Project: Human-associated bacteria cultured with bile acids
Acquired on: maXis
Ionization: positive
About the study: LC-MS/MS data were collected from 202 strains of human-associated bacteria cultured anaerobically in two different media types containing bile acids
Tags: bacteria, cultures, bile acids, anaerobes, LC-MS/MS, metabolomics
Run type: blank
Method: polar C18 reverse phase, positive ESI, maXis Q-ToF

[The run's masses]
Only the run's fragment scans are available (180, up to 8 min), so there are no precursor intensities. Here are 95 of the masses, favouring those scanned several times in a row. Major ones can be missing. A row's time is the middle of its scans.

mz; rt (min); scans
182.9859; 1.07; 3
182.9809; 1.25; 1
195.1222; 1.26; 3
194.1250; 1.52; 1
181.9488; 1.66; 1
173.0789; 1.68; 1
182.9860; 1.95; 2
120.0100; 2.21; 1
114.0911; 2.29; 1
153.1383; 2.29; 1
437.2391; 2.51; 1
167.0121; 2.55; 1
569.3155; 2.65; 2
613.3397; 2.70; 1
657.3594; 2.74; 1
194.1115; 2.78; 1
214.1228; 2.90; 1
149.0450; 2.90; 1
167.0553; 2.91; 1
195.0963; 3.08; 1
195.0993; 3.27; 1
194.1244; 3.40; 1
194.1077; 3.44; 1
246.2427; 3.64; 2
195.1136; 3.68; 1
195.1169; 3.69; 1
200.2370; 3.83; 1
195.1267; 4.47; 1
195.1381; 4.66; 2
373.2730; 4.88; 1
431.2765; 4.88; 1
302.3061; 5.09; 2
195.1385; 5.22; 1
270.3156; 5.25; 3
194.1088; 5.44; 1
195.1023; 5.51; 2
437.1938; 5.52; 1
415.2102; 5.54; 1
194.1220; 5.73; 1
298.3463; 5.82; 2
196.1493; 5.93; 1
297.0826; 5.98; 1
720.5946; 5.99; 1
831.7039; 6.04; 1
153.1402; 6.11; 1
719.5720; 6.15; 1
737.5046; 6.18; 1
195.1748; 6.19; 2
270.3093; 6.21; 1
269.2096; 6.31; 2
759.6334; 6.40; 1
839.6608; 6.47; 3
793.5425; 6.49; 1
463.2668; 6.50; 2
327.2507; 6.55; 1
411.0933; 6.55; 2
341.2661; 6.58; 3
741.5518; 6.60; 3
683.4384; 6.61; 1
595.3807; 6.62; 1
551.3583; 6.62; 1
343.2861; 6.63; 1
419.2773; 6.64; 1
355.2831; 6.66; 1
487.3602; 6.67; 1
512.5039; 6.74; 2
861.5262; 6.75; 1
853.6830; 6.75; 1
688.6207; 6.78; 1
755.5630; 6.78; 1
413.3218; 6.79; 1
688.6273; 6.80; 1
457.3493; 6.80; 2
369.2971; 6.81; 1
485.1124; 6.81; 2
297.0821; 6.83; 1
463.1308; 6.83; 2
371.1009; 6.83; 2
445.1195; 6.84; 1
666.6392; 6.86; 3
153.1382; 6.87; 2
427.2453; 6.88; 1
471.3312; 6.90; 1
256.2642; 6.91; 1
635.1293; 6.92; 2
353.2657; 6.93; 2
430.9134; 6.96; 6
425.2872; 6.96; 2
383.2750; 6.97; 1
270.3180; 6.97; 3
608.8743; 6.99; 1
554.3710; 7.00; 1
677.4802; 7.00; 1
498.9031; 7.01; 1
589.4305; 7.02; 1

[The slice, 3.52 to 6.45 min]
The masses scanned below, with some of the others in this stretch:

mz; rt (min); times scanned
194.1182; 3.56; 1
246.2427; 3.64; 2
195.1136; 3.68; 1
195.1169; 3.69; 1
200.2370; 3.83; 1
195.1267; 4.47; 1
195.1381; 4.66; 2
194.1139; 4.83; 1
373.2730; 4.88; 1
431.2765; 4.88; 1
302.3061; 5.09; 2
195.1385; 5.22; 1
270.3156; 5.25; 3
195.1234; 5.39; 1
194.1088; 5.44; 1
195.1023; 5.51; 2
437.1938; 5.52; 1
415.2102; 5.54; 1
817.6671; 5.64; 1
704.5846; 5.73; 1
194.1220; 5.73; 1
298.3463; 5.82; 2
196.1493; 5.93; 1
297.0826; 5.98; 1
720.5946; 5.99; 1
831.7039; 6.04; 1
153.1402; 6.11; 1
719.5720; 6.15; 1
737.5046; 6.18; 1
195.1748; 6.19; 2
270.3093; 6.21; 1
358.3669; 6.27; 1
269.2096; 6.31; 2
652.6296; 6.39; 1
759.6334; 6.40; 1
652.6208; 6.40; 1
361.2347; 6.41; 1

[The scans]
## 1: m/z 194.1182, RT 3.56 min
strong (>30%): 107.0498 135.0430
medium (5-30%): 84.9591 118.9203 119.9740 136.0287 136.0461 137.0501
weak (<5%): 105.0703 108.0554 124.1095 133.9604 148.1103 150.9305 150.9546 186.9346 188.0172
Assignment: Ion formula C11H16NO2+; adduct and structure open. This scan alone may not settle the call.

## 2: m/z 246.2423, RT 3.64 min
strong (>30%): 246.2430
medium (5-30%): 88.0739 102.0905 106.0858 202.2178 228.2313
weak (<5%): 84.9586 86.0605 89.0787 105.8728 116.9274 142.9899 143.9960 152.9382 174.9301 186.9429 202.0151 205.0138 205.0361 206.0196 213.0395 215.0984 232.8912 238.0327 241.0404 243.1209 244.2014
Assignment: Ion C14H32NO2+, likely [M+H]+ of C14H31NO2; structure open.

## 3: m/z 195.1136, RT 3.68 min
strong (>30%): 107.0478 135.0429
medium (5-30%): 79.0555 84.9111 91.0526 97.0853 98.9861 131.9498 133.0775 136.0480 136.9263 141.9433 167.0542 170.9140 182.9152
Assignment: Ion formula C10H15N2O2+; adduct and structure open. This scan alone may not settle the call.

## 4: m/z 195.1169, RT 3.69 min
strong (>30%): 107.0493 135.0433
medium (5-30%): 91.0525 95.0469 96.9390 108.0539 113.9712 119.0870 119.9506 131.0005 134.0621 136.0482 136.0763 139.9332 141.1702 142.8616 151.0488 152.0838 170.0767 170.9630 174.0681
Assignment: No confident match or formula.

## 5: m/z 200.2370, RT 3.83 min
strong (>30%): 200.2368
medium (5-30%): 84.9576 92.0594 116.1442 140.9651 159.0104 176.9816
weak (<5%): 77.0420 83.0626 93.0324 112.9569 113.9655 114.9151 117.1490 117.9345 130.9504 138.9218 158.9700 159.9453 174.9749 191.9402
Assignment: Tentative composition C13H30N+.

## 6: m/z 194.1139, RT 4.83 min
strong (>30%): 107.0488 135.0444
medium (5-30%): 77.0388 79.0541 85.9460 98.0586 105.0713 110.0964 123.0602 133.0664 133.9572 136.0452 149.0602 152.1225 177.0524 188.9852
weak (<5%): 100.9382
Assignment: By mass alone: 110.0964 C7H12N+.

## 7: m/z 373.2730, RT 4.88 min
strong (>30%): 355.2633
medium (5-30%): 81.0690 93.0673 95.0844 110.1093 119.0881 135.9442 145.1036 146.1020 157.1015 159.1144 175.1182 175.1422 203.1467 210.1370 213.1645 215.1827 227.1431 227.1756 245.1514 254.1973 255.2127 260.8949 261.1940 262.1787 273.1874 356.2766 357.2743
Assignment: Ion formula C24H37O3+; adduct and structure open.

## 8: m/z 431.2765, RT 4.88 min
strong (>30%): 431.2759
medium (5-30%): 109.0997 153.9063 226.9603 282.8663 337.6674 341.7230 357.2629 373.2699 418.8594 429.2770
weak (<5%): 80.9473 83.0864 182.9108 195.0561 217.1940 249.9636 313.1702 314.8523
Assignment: Ion formula C24H40NaO5+; adduct and structure open. This scan alone may not settle the call.

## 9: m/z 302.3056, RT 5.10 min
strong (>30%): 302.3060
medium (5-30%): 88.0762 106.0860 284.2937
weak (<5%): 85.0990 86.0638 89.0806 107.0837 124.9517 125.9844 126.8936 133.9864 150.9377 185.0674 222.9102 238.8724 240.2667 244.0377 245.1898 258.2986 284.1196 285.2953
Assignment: Ion formula C18H40NO2+; adduct and structure open.

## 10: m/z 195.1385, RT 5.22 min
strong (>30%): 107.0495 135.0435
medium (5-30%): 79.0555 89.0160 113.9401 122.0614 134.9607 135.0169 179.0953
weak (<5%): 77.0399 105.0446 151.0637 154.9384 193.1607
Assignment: Tentative composition C12H19O2+. This spectrum alone may not be enough to confirm it. Much of the strong signal is not assigned to this ion.

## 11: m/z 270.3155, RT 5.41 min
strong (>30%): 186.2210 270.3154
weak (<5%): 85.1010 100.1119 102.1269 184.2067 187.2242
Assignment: Ion formula C18H40N+; adduct and structure open. Confidence 1.00.
Assigned peaks: m/z 85.1010 C6H13+ (loss of C12H27N); m/z 102.1269 C6H16N+ (loss of C12H24); m/z 184.2067 C12H26N+ (loss of C6H14); m/z 186.2210 C12H28N+ (loss of C6H12); m/z 270.3154 C18H40N+ (precursor)

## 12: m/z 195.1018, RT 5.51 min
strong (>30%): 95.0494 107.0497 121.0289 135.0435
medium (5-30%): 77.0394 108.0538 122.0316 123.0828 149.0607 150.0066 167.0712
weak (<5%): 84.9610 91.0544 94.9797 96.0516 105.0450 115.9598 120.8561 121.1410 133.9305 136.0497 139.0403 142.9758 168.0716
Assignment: Ion C11H15O3+, likely [M+H]+ of C11H14O3; structure open. Confidence 0.98.
Candidates for C11H14O3 [M+H]+, with the chance of each: Ethyl 4-ethoxybenzoate, CCOC(=O)c1ccc(OCC)cc1: 17%; 1-(4-ethoxyphenyl)-2-methoxyethanone, CCOc1ccc(C(=O)COC)cc1: 3%; not listed: 80%
Assigned peaks: m/z 77.0394 C6H5+ (loss of C5H10O3); m/z 95.0494 C6H7O+ (loss of C5H8O2); m/z 107.0497 C7H7O+ (loss of C4H8O2); m/z 121.0289 C7H5O2+ (loss of C4H10O); m/z 135.0435 C8H7O2+ (loss of C3H8O); m/z 167.0712 C9H11O3+ (loss of C2H4)

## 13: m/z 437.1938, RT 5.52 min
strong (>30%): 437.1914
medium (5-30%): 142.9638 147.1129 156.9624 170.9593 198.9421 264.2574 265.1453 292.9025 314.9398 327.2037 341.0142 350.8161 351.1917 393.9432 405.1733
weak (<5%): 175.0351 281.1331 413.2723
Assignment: Tentative composition C24H30NaO6+. This scan alone may not settle the call.

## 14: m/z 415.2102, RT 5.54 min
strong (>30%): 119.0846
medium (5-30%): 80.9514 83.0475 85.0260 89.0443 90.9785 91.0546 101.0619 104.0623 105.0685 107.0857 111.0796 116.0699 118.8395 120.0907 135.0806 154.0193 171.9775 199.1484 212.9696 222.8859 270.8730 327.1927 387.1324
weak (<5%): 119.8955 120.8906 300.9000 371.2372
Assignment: Tentatively CC(=O)OC1(C)C(OC(=O)C2(C)OC2C)CCC2(C)CC(=O)C(=C(C)C)CC21 (C22H32O6, [M+Na]+). Confidence 0.63.
Candidates for C22H32O6 [M+Na]+, with the chance of each: CC(=O)OC1(C)C(OC(=O)C2(C)OC2C)CCC2(C)CC(=O)C(=C(C)C)CC21: 63%; not listed: 37%
Assigned peaks: m/z 83.0475 C3H8NaO+; m/z 85.0260 C2H6NaO2+; m/z 90.9785 C3NaO2+; m/z 91.0546 C7H7+; m/z 107.0857 C8H11+; m/z 111.0796 C7H11O+; m/z 119.0846 C9H11+; m/z 135.0806 C9H11O+; m/z 199.1484 C15H19+; m/z 327.1927 C19H28NaO3+ (loss of C3H4O3)

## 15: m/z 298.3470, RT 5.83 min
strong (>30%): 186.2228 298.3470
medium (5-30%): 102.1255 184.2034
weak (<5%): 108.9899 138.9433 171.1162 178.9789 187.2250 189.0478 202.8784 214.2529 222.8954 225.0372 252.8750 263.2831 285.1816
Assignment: Ion formula C20H44N+; adduct and structure open. This scan alone may not settle the call.

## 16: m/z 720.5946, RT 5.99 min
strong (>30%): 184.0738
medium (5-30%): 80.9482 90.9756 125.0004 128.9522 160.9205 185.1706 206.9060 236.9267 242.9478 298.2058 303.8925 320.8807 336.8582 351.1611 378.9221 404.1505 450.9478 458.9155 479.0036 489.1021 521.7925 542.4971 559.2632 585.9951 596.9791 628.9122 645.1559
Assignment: ether phosphatidylcholine; PC O-32:0; C40H82NO7P; [M+H]+. Sum composition; the individual chains are not resolved.
Assigned peaks: m/z 125.0004 C2H6O4P+; m/z 184.0738 C5H15NO4P+

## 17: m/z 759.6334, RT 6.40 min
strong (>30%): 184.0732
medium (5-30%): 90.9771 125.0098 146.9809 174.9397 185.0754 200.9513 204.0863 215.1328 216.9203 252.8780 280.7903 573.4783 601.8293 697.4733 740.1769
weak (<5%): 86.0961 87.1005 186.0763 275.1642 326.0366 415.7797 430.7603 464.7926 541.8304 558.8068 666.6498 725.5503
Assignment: Tentatively the lipid SM 38:1;O2 (C43H87N2O6P, [M+H]+). Confidence 0.57.
Assigned peaks: m/z 86.0961 C5H12N+; m/z 184.0732 C5H15NO4P+; m/z 275.1642 C17H23O3+; m/z 573.4783 C32H66N2O4P+ (loss of C11H22O2)

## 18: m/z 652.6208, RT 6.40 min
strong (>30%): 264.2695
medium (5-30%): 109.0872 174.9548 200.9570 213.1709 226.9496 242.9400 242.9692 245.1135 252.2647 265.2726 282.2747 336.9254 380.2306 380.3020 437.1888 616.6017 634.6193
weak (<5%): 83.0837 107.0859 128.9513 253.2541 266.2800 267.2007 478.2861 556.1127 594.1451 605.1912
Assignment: Tentatively the lipid Cer 41:1;O3 (C41H81NO4, [M+H]+). Confidence 0.57.
Assigned peaks: m/z 107.0859 C8H11+; m/z 253.2541 C17H33O+; m/z 264.2695 C18H34N+; m/z 616.6017 C41H78NO2+ (loss of 2 H2O)

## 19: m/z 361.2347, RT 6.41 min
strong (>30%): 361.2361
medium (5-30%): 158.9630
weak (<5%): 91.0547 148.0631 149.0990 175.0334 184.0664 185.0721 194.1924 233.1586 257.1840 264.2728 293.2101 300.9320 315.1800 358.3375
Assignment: Tentative composition C20H34NaO4+. This scan alone may not settle the call.

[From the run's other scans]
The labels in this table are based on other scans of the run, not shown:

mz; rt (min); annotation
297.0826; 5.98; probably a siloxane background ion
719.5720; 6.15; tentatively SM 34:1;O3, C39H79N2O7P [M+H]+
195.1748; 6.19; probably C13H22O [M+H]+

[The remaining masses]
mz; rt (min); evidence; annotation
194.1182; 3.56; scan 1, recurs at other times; probably C11H16NO2+ (perhaps background, or a peak's tail)
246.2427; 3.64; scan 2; probably C14H31NO2 [M+H]+
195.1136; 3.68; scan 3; probably C10H15N2O2+
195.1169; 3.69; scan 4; no label
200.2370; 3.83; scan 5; tentatively C13H30N+
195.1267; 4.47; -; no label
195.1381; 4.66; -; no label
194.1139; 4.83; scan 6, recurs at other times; no label (perhaps background, or a peak's tail)
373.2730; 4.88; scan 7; probably C24H37O3+
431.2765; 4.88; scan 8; probably C24H40NaO5+
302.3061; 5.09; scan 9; probably C18H40NO2+
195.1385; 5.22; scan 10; tentatively C12H19O2+ (the spectrum may be mixed)
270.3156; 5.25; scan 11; C18H40N+
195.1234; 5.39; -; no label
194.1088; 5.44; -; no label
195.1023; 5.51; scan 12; probably C11H14O3 [M+H]+
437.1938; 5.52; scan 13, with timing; tentatively C24H30NaO6+, though it may just be [M+2Na-H]+ of the molecule that gives 415.2102 (C22H32O6)
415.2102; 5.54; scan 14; tentatively CC(=O)OC1(C)C(OC(=O)C2(C)OC2C)CCC2(C)CC(=O)C(=C(C)C)CC21, C22H32O6 [M+Na]+
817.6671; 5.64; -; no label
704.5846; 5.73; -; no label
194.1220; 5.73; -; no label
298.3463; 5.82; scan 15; probably C20H44N+
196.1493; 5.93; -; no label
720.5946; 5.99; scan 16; PC O-32:0, C40H82NO7P [M+H]+
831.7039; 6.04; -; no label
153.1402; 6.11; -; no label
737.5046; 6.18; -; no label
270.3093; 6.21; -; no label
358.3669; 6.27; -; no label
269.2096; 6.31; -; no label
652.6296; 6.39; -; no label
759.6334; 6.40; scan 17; tentatively SM 38:1;O2, C43H87N2O6P [M+H]+
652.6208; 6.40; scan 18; tentatively Cer 41:1;O3, C41H81NO4 [M+H]+
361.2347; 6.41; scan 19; tentatively C20H34NaO4+